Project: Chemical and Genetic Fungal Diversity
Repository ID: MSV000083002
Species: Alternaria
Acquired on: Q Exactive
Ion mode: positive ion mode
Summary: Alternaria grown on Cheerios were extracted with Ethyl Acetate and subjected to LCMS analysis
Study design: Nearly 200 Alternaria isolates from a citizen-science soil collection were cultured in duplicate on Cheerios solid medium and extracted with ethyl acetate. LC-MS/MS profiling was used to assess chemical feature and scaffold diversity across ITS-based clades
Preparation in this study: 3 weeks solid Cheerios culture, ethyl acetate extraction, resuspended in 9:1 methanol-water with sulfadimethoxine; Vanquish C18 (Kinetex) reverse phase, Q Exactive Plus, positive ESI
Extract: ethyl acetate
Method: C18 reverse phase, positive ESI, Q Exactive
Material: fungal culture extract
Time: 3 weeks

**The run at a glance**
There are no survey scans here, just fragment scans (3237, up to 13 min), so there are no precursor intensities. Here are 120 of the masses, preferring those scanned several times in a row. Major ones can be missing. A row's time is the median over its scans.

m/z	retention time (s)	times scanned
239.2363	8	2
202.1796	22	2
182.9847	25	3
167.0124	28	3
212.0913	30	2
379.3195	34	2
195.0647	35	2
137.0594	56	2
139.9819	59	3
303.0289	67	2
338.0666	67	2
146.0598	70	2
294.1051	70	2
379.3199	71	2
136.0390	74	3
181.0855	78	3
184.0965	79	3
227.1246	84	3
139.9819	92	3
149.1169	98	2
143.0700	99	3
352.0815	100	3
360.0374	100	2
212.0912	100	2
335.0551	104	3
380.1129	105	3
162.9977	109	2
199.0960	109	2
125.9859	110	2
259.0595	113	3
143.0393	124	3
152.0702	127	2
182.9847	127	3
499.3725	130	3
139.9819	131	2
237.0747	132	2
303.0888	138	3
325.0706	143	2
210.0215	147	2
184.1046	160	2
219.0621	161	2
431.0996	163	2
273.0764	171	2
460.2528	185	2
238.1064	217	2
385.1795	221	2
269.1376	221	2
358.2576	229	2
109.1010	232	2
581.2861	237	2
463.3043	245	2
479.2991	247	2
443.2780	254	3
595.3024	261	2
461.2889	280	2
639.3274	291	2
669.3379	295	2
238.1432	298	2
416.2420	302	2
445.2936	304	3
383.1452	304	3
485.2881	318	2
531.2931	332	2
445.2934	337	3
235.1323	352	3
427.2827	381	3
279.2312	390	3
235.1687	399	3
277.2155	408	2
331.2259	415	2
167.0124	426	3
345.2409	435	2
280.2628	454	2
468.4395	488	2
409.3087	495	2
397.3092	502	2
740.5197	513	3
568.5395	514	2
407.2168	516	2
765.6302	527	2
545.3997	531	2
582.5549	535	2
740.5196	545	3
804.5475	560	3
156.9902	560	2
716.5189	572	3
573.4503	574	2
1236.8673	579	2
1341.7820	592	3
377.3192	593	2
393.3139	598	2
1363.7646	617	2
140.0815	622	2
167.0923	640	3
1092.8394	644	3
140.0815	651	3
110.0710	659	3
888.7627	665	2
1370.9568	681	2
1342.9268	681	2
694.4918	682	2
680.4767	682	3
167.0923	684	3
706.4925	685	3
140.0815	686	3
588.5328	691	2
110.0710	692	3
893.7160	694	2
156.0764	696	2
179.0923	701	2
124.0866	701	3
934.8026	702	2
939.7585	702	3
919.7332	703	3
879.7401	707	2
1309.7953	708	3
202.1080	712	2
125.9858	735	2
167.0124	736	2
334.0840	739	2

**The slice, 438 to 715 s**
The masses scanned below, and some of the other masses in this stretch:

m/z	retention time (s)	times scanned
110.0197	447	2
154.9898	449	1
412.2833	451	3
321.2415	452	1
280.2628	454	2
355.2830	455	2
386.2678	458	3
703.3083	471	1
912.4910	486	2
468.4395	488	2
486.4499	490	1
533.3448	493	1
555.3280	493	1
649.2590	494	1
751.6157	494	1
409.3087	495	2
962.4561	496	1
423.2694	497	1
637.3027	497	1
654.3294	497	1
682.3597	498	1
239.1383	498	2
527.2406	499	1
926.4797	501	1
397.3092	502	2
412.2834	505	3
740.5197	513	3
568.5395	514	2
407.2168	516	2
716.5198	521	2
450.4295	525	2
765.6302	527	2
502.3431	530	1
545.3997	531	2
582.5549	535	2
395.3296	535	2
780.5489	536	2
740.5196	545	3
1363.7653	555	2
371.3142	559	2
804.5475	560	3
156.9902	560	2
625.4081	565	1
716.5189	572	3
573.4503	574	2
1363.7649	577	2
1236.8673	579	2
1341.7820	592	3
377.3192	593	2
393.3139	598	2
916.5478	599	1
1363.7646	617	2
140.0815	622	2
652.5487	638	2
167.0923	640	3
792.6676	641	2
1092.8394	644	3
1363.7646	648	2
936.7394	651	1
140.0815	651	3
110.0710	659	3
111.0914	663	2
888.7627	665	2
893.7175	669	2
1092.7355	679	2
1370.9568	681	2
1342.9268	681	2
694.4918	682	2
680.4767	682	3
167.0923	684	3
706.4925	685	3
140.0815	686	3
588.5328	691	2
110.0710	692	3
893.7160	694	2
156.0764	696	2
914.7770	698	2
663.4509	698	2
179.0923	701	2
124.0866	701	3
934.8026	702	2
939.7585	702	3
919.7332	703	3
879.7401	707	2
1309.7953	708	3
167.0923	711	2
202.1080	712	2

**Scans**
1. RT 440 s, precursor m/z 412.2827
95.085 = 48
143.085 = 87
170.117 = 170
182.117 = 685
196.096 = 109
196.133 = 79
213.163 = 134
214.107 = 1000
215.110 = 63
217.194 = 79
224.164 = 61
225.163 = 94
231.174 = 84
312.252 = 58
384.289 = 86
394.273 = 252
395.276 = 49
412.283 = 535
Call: Composition C26H38NO3+; not identified further. (p = 0.99). Likely class: Prenol lipids.
Annotated peaks:
m/z 412.283 C26H38NO3+ (precursor)
m/z 394.273 C26H36NO2+ (H2O lost)
m/z 384.289 C25H38NO2+ (CO lost)
m/z 312.252 C18H34NO3+
m/z 231.174 C16H23O+
m/z 225.163 C17H21+
m/z 224.164 C13H22NO2+
m/z 217.194 C16H25+
m/z 213.163 C16H21+
m/z 196.133 C11H18NO2+
m/z 196.096 C10H14NO3+
m/z 182.117 C10H16NO2+
m/z 170.117 C9H16NO2+
m/z 143.085 C11H11+
m/z 95.085 C7H11+

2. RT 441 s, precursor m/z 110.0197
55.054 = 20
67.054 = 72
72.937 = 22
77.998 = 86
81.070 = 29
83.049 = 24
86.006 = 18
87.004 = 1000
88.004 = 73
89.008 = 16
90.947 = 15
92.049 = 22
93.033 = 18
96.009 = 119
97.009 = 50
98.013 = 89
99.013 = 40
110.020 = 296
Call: Reads as inorganic or metal-containing ion. This scan alone may not settle the call. (p = 0.89)

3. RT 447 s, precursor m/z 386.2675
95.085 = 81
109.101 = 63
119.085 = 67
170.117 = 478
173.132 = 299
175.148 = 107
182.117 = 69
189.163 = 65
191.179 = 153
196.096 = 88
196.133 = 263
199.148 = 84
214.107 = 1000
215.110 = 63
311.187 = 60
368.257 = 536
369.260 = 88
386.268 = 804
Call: Ion C24H36NO3+, likely [M+H]+ of C24H35NO3; structure open. (p = 0.92).
Annotated peaks:
m/z 386.268 C24H36NO3+ (precursor)
m/z 368.257 C24H34NO2+ (H2O lost)
m/z 199.148 C15H19+
m/z 196.133 C11H18NO2+
m/z 196.096 C10H14NO3+
m/z 191.179 C14H23+
m/z 189.163 C14H21+
m/z 182.117 C10H16NO2+
m/z 175.148 C13H19+
m/z 173.132 C13H17+
m/z 170.117 C9H16NO2+
m/z 119.085 C9H11+
m/z 109.101 C8H13+
m/z 95.085 C7H11+

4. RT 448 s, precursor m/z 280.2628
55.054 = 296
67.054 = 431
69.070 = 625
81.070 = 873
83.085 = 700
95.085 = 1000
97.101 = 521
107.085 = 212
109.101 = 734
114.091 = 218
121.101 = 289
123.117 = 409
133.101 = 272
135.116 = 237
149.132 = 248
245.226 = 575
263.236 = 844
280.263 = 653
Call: Tentatively the lipid FA 18:2 amide (C18H33NO, [M+H]+). (p = 0.66).
Annotated peaks:
m/z 280.263 C18H34NO+ (precursor)
m/z 263.236 C18H31O+ (NH3 lost)
m/z 245.226 C18H29+ (H2O + NH3 lost)
m/z 149.132 C11H17+
m/z 135.116 C10H15+
m/z 133.101 C10H13+
m/z 123.117 C9H15+
m/z 121.101 C9H13+
m/z 114.091 C6H12NO+
m/z 109.101 C8H13+
m/z 107.085 C8H11+
m/z 97.101 C7H13+
m/z 95.085 C7H11+
m/z 83.085 C6H11+
m/z 81.070 C6H9+
m/z 69.070 C5H9+
m/z 67.054 C5H7+
m/z 55.054 C4H7+

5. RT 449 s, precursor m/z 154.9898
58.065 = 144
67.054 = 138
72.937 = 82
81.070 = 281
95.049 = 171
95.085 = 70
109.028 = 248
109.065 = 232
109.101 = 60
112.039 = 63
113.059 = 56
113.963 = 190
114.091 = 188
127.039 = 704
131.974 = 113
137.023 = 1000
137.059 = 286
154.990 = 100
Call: Probably not a sample metabolite as such: iron adduct ion, FeC4H7N2O+. This scan alone may not settle the call. (p = 0.91)

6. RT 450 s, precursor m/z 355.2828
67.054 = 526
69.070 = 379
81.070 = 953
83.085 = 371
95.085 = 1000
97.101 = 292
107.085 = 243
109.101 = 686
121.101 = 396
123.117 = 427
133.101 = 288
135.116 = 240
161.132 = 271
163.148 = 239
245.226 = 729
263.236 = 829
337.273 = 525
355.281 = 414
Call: Ion C21H39O4+, likely [M+H]+ of C21H38O4; structure open. (p = 0.97).
Annotated peaks:
m/z 355.281 C21H39O4+ (precursor)
m/z 337.273 C21H37O3+ (H2O lost)
m/z 263.236 C18H31O+ (C3H8O3 lost)
m/z 245.226 C18H29+
m/z 163.148 C12H19+
m/z 161.132 C12H17+
m/z 135.116 C10H15+
m/z 133.101 C10H13+
m/z 123.117 C9H15+
m/z 121.101 C9H13+
m/z 109.101 C8H13+
m/z 107.085 C8H11+
m/z 97.101 C7H13+
m/z 95.085 C7H11+
m/z 83.085 C6H11+
m/z 81.070 C6H9+
m/z 69.070 C5H9+
m/z 67.054 C5H7+

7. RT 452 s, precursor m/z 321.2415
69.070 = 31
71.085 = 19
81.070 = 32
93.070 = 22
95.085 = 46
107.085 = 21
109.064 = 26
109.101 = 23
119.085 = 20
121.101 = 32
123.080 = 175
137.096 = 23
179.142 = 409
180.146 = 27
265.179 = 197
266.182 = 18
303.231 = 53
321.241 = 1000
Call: Tentatively the lipid FA 20:4;O (C20H32O3, [M+H]+). (p = 0.53).
Annotated peaks:
m/z 321.241 C20H33O3+ (precursor)
m/z 303.231 C20H31O2+ (H2O lost)
m/z 265.179 C16H25O3+ (C4H8 lost)
m/z 179.142 C12H19O+
m/z 137.096 C9H13O+
m/z 123.080 C8H11O+
m/z 121.101 C9H13+
m/z 119.085 C9H11+
m/z 109.101 C8H13+
m/z 109.064 C7H9O+
m/z 107.085 C8H11+
m/z 95.085 C7H11+
m/z 93.070 C7H9+
m/z 81.070 C6H9+
m/z 71.085 C5H11+
m/z 69.070 C5H9+

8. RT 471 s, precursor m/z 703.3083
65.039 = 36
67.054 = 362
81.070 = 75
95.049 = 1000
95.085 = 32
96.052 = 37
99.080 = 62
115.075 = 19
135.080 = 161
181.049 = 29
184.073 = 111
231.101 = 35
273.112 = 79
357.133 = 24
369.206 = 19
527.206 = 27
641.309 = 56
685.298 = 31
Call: Tentative formulas, best first: C40H47O11+ 0.78. Top candidate: [M+H]+ of C40H46O11. If C40H47O11+: fragments: 641.309 C39H45O8+, 273.112 C16H17O4+, 135.080 C9H11O+, 99.080 C6H11O+, 95.049 C6H7O+, 81.070 C6H9+, 67.054 C5H7+.

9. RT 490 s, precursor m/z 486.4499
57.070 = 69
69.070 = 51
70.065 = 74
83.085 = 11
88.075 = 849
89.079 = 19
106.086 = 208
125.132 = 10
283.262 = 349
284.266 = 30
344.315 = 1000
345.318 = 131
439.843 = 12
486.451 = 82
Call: Ion formula probably C29H60NO4+. (p = 0.51).
Annotated peaks:
m/z 486.451 C29H60NO4+ (precursor)
m/z 344.315 C20H42NO3+
m/z 283.262 C18H35O2+
m/z 106.086 C4H12NO2+
m/z 88.075 C4H10NO+
m/z 70.065 C4H8N+
m/z 69.070 C5H9+
m/z 57.070 C4H9+

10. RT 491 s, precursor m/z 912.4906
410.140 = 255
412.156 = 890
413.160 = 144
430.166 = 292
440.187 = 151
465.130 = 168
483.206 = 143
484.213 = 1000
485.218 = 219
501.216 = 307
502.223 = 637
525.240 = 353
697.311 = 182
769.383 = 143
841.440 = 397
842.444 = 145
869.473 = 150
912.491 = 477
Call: No annotation.

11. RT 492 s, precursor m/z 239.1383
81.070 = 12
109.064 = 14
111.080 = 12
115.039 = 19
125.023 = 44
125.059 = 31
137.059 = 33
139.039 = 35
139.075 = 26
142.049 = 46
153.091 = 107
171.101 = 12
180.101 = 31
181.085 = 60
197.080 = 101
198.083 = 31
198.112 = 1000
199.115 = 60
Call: Ion formula probably C12H19N2O3+. (p = 0.87).
Annotated peaks:
m/z 198.112 C10H16NO3+ (C2H3N lost)
m/z 181.085 C10H13O3+ (C2H6N2 lost)
m/z 153.091 C9H13O2+ (C3H6N2O lost)
m/z 142.049 C6H8NO3+ (C6H11N lost)
m/z 125.023 C6H5O3+

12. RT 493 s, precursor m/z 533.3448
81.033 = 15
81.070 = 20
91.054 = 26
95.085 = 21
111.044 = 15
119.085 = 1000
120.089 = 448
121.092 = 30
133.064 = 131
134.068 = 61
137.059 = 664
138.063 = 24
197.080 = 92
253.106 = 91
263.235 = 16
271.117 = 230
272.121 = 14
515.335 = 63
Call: Ion formula probably C31H49O7+. (p = 0.58).
Annotated peaks:
m/z 515.335 C31H47O6+ (H2O lost)
m/z 271.117 C13H19O6+
m/z 253.106 C13H17O5+
m/z 197.080 C10H13O4+
m/z 137.059 C8H9O2+
m/z 133.064 C9H9O+
m/z 119.085 C9H11+
Ranked candidates for C31H48O7 [M+H]+:
CCCCCC=CCC=CCCCCCCCC(=O)OCC(O)COC(=O)CCc1ccc(O)c(OC)c1 (in silico), p=11%
something else, p=89%

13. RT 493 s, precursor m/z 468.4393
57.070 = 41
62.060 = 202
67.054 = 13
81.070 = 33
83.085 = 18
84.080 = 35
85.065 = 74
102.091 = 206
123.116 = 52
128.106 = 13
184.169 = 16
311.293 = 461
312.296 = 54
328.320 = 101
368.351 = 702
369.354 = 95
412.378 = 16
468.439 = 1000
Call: [M+H]+ of C29H57NO3; probably CCCCCCCCCCCCCCCCCC(=O)OCCN1C(C)(C)CC(O)CC1(C)C or a near isomer. (p = 0.72).
Annotated peaks:
m/z 468.439 C29H58NO3+ (precursor)
m/z 368.351 C23H46NO2+
m/z 328.320 C20H42NO2+
m/z 311.293 C20H39O2+
m/z 123.116 C9H15+
m/z 102.091 C5H12NO+
m/z 85.065 C5H9O+
m/z 84.080 C5H10N+
m/z 81.070 C6H9+
m/z 62.060 C2H8NO+
m/z 57.070 C4H9+

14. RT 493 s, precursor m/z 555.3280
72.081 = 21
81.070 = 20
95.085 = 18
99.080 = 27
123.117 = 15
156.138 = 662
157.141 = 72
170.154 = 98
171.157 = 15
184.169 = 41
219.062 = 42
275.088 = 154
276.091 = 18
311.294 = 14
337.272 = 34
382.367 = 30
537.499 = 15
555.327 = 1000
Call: Small ions: 170.154 C10H20NO+, 156.138 C9H18NO+.

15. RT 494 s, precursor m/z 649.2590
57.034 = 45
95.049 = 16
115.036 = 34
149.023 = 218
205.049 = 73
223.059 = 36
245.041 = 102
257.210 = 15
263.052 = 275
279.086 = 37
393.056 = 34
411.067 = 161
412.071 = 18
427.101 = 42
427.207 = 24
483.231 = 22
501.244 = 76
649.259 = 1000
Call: Ion C34H42NaO11+, likely [M+Na]+ of C34H42O11; structure open. (p = 0.78).
Annotated peaks:
m/z 649.259 C34H42NaO11+ (precursor)
m/z 501.244 C26H38NaO8+
m/z 427.207 C23H32NaO6+
m/z 427.101 C22H19O9+
m/z 411.067 C19H16NaO9+
m/z 279.086 C14H15O6+
m/z 263.052 C11H12NaO6+
m/z 257.210 C15H29O3+
m/z 245.041 C11H10NaO5+
m/z 223.059 C11H11O5+
m/z 205.049 C11H9O4+
m/z 149.023 C8H5O3+
m/z 115.036 C3H8NaO3+
m/z 95.049 C6H7O+
m/z 57.034 C3H5O+

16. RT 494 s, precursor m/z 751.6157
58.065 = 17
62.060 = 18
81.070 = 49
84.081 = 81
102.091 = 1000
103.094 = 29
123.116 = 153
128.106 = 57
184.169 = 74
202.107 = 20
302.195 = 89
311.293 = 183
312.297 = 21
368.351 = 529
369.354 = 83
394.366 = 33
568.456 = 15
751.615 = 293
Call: Small ions: 128.106 C7H14NO+, 123.116 C9H15+, 102.091 C5H12NO+, 84.081 C5H10N+. Tentative formulas, best first: C44H83N2O7+ 0.19.

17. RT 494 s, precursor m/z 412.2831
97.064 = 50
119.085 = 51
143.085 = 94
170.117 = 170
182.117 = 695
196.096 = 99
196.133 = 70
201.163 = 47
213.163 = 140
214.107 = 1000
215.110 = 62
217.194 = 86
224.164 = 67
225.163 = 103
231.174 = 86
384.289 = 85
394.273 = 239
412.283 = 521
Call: Composition C26H38NO3+; not identified further. (p = 0.99).
Annotated peaks:
m/z 412.283 C26H38NO3+ (precursor)
m/z 394.273 C26H36NO2+ (H2O lost)
m/z 384.289 C25H38NO2+ (CO lost)
m/z 231.174 C16H23O+
m/z 225.163 C17H21+
m/z 224.164 C13H22NO2+
m/z 217.194 C16H25+
m/z 213.163 C16H21+
m/z 201.163 C15H21+
m/z 196.133 C11H18NO2+
m/z 196.096 C10H14NO3+
m/z 182.117 C10H16NO2+
m/z 170.117 C9H16NO2+
m/z 143.085 C11H11+
m/z 119.085 C9H11+
m/z 97.064 C6H9O+

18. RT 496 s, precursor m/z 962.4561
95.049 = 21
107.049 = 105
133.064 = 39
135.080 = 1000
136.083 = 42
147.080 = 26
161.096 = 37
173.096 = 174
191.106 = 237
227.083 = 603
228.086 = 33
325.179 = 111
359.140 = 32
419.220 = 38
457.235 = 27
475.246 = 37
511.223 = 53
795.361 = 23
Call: Small ions: 135.080 C9H11O+, 107.049 C7H7O+.

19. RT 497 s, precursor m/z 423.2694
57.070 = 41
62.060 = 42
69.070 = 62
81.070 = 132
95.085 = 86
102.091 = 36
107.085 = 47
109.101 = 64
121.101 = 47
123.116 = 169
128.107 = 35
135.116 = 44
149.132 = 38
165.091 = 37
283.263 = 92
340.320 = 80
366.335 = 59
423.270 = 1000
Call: Small ions: 165.091 C10H13O2+, 149.132 C11H17+, 135.116 C10H15+, 128.107 C7H14NO+, 123.116 C9H15+, 121.101 C9H13+, 109.101 C8H13+, 107.085 C8H11+, 102.091 C5H12NO+, 95.085 C7H11+, 81.070 C6H9+, 69.070 C5H9+, 62.060 C2H8NO+, 57.070 C4H9+. Tentative formulas, best first: C19H39N2O8+ 0.11.

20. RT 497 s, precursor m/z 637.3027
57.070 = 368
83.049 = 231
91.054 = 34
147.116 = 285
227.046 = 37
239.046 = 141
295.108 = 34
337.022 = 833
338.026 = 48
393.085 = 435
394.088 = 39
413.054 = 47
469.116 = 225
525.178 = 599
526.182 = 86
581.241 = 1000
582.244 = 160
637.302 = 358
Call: [M+H]+ of C33H50O8P2; best candidate, uncertain: CC(C)(C)c1ccc(OP2(=O)OCC3(CO2)COP(=O)(Oc2ccc(C(C)(C)C)cc2C(C)(C)C)OC3)c(C(C)(C)C)c1. (p = 0.64).
Annotated peaks:
m/z 637.302 C33H51O8P2+ (precursor)
m/z 581.241 C29H43O8P2+ (C4H8 lost)
m/z 525.178 C25H35O8P2+
m/z 469.116 C21H27O8P2+
m/z 413.054 C17H19O8P2+
m/z 393.085 C15H23O8P2+
m/z 337.022 C11H15O8P2+
m/z 239.046 C11H12O4P+
m/z 147.116 C11H15+
m/z 83.049 C5H7O+
m/z 57.070 C4H9+
Ranked candidates for C33H50O8P2 [M+H]+:
CC(C)(C)c1ccc(OP2(=O)OCC3(CO2)COP(=O)(Oc2ccc(C(C)(C)C)cc2C(C)(C)C)OC3)c(C(C)(C)C)c1, p=64%
something else, p=36%

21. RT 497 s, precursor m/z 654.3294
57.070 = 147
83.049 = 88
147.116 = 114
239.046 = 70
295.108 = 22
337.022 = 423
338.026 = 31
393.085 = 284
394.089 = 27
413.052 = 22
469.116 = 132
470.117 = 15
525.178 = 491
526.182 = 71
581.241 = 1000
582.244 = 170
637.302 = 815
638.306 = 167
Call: Appears at about the same time as scan 20, and the two masses fit one molecule, C33H50O8P2, as [M+H]+ there and [M+NH4]+ here. [M+NH4]+ of C33H50O8P2; best candidate, uncertain: CC(C)(C)c1ccc(OP2(=O)OCC3(CO2)COP(=O)(Oc2ccc(C(C)(C)C)cc2C(C)(C)C)OC3)c(C(C)(C)C)c1. (p = 0.65). Likely class: Organic phosphoric acids and derivatives.
Annotated peaks:
m/z 637.302 C33H51O8P2+ (NH3 lost)
m/z 581.241 C29H43O8P2+ (C4H11N lost)
m/z 525.178 C25H35O8P2+
m/z 469.116 C21H27O8P2+
m/z 393.085 C15H23O8P2+
m/z 337.022 C11H15O8P2+
m/z 239.046 C11H12O4P+
m/z 147.116 C11H15+
m/z 83.049 C5H7O+
m/z 57.070 C4H9+
Ranked candidates for C33H50O8P2 [M+NH4]+:
CC(C)(C)c1ccc(OP2(=O)OCC3(CO2)COP(=O)(Oc2ccc(C(C)(C)C)cc2C(C)(C)C)OC3)c(C(C)(C)C)c1, p=65%
something else, p=35%

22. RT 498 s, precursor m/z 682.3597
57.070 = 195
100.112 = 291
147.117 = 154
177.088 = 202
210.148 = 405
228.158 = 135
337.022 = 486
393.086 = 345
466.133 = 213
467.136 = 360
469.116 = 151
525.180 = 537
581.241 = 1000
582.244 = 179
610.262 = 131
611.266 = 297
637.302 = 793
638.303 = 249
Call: Mass differences fit C2H7N to 637.302. Small ions: 147.117 C11H15+, 100.112 C6H14N+, 57.070 C4H9+.

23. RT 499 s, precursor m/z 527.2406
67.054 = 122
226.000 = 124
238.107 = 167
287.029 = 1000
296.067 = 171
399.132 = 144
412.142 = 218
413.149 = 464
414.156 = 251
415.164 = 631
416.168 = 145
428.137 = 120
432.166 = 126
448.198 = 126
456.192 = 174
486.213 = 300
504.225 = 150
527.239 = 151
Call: Small ions: 67.054 C5H7+. Tentative formulas, best first: C25H39N2O8S+ 0.18.

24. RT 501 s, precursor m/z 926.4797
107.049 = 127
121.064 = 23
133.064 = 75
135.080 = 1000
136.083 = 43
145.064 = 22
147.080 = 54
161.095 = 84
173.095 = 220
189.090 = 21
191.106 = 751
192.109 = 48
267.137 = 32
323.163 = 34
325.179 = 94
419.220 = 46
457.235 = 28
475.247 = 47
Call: [M+NH4]+ of C57H64O10; best candidate, uncertain: CC(C)(c1ccc(OCC(O)COc2ccc(C(C)(C)c3ccc(OCC4CO4)cc3)cc2)cc1)c1ccc(OCC(O)COc2ccc(C(C)(C)c3ccc(OCC4CO4)cc3)cc2)cc1. (p = 0.65). Likely class: Benzene and substituted derivatives.
Annotated peaks:
m/z 475.247 C30H35O5+
m/z 419.220 C27H31O4+
m/z 325.179 C21H25O3+
m/z 191.106 C12H15O2+
m/z 173.095 C12H13O+
m/z 161.095 C11H13O+
m/z 147.080 C10H11O+
m/z 135.080 C9H11O+
m/z 133.064 C9H9O+
m/z 107.049 C7H7O+
Ranked candidates for C57H64O10 [M+NH4]+:
CC(C)(c1ccc(OCC(O)COc2ccc(C(C)(C)c3ccc(OCC4CO4)cc3)cc2)cc1)c1ccc(OCC(O)COc2ccc(C(C)(C)c3ccc(OCC4CO4)cc3)cc2)cc1, p=65%
something else, p=35%

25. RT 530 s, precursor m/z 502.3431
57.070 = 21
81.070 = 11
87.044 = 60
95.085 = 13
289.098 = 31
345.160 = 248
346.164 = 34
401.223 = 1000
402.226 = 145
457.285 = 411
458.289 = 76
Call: Mass differences fit C2H7N to 457.285. Small ions: 87.044 C4H7O2+. Tentative formulas, best first: C30H49NO3P+ 0.22.

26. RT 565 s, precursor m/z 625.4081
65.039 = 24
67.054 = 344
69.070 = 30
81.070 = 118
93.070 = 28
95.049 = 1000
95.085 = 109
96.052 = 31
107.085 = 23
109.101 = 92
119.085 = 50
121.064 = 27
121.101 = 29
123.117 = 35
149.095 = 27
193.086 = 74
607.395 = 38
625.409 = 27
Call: Ion formula probably C38H57O7+. (p = 0.65).
Annotated peaks:
m/z 625.409 C38H57O7+ (precursor)
m/z 193.086 C11H13O3+
m/z 119.085 C9H11+
m/z 109.101 C8H13+
m/z 95.085 C7H11+
m/z 95.049 C6H7O+
m/z 81.070 C6H9+
m/z 67.054 C5H7+

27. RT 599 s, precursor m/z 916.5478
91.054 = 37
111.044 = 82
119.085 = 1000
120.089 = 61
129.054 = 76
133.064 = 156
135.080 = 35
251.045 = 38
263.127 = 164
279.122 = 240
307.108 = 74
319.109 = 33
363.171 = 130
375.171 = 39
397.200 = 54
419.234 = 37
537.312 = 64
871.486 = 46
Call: Small ions: 129.054 C6H9O3+, 119.085 C9H11+, 111.044 C6H7O2+.

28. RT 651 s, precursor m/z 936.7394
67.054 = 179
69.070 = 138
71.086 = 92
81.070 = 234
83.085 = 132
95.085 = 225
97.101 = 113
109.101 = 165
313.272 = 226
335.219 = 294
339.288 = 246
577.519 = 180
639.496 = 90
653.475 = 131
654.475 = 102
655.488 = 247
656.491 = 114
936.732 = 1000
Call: Small ions: 109.101 C8H13+, 97.101 C7H13+, 95.085 C7H11+, 83.085 C6H11+, 81.070 C6H9+, 71.086 C5H11+, 69.070 C5H9+, 67.054 C5H7+.

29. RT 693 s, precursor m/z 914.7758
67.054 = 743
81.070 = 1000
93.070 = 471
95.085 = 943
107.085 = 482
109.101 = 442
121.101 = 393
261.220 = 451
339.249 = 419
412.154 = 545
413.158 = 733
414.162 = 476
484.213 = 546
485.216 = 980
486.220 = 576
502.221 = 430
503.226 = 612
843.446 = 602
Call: Composition C57H104NO7+; not identified further. (p = 0.93).
Annotated peaks:
m/z 261.220 C18H29O+
m/z 121.101 C9H13+
m/z 109.101 C8H13+
m/z 107.085 C8H11+
m/z 95.085 C7H11+
m/z 93.070 C7H9+
m/z 81.070 C6H9+
m/z 67.054 C5H7+

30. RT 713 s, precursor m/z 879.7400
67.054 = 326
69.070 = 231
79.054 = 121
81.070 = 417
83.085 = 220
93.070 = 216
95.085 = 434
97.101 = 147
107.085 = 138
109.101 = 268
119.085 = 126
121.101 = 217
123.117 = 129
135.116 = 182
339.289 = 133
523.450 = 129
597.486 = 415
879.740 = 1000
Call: Ion C57H99O6+, likely [M+H]+ of C57H98O6; structure open. (p = 0.95).
Annotated peaks:
m/z 879.740 C57H99O6+ (precursor)
m/z 597.486 C39H65O4+
m/z 523.450 C36H59O2+
m/z 339.289 C21H39O3+
m/z 135.116 C10H15+
m/z 123.117 C9H15+
m/z 121.101 C9H13+
m/z 119.085 C9H11+
m/z 109.101 C8H13+
m/z 107.085 C8H11+
m/z 97.101 C7H13+
m/z 95.085 C7H11+
m/z 93.070 C7H9+
m/z 83.085 C6H11+
m/z 81.070 C6H9+
m/z 79.054 C6H7+
m/z 69.070 C5H9+
m/z 67.054 C5H7+

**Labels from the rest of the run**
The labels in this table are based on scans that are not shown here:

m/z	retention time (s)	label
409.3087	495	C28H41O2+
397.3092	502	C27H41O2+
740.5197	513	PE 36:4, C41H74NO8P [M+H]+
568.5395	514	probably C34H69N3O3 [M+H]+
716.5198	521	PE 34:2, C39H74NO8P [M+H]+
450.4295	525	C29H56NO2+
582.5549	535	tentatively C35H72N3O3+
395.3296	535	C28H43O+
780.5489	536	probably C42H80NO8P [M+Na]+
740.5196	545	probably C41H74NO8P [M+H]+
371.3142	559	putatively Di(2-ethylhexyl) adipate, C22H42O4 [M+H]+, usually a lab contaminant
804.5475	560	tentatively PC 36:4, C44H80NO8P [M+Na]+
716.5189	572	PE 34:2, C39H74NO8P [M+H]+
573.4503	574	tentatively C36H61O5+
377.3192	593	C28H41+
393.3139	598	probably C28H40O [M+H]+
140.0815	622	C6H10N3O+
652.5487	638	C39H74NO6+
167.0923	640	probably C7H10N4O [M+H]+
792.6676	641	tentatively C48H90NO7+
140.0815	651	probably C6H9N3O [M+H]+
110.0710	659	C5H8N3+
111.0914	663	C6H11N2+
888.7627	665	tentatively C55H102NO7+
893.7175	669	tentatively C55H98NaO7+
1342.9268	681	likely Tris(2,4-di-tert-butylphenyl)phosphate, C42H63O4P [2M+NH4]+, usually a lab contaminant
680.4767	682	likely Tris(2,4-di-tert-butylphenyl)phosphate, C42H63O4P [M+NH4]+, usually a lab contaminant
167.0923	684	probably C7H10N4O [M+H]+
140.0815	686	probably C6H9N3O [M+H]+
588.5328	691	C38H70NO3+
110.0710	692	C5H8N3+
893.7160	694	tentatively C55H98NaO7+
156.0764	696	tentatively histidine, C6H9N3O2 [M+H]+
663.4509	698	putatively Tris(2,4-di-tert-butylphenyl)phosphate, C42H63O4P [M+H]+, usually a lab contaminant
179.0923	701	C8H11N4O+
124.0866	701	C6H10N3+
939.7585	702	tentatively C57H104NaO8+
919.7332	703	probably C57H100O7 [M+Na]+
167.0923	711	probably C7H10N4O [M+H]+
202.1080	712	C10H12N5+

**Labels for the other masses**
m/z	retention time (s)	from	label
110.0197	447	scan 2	probably an inorganic or metal-containing ion
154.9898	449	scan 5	probably an iron adduct ion
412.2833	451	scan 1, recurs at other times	C26H38NO3+ (perhaps background, or a peak's tail)
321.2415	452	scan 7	tentatively FA 20:4;O, C20H32O3 [M+H]+
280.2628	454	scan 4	tentatively FA 18:2 amide, C18H33NO [M+H]+
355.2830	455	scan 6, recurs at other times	probably C21H38O4 [M+H]+ (perhaps background, or a peak's tail)
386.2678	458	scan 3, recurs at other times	probably C24H35NO3 [M+H]+ (perhaps background, or a peak's tail)
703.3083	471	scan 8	unknown
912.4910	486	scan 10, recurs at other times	unknown (perhaps background, or a peak's tail)
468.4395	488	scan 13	likely CCCCCCCCCCCCCCCCCC(=O)OCCN1C(C)(C)CC(O)CC1(C)C or an isomer, C29H57NO3 [M+H]+, usually a lab contaminant
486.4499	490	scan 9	tentatively C29H60NO4+
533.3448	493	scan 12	tentatively C31H49O7+
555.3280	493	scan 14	unknown
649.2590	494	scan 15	probably C34H42O11 [M+Na]+
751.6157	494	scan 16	unknown
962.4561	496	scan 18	unknown
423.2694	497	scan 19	unknown
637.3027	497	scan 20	tentatively CC(C)(C)c1ccc(OP2(=O)OCC3(CO2)COP(=O)(Oc2ccc(C(C)(C)C)cc2C(C)(C)C)OC3)c(C(C)(C)C)c1, C33H50O8P2 [M+H]+, usually a lab contaminant
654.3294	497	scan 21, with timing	probably [M+NH4]+ of the molecule that gives 637.3027 (C33H50O8P2), usually a lab contaminant
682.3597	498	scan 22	unknown
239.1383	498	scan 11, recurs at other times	tentatively C12H19N2O3+ (perhaps background, or a peak's tail)
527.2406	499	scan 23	unknown
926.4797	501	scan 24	tentatively CC(C)(c1ccc(OCC(O)COc2ccc(C(C)(C)c3ccc(OCC4CO4)cc3)cc2)cc1)c1ccc(OCC(O)COc2ccc(C(C)(C)c3ccc(OCC4CO4)cc3)cc2)cc1, C57H64O10 [M+NH4]+, usually a lab contaminant
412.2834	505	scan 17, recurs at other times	C26H38NO3+ (perhaps background, or a peak's tail)
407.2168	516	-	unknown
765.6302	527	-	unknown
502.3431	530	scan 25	unknown
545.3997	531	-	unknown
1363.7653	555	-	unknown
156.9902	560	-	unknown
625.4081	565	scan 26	tentatively C38H57O7+
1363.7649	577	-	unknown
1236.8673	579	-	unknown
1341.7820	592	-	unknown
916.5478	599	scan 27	unknown
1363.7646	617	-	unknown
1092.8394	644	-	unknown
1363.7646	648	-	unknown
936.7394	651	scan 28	unknown
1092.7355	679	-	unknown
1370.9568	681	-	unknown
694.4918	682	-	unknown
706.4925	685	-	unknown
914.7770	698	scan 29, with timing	probably [M+NH4]+ of the molecule that gives 919.7332 (C57H100O7)
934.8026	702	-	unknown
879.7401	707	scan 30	probably C57H98O6 [M+H]+
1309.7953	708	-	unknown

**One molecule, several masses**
- At 497 s, 2 masses probably come from one molecule, tentatively CC(C)(C)c1ccc(OP2(=O)OCC3(CO2)COP(=O)(Oc2ccc(C(C)(C)C)cc2C(C)(C)C)OC3)c(C(C)(C)C)c1 (C33H50O8P2), usually a lab contaminant: 637.3027 [M+H]+ and 654.3294 [M+NH4]+.
- At 703 s, 2 masses probably come from one molecule, C57H100O7: 919.7332 [M+Na]+ and 914.7770 [M+NH4]+.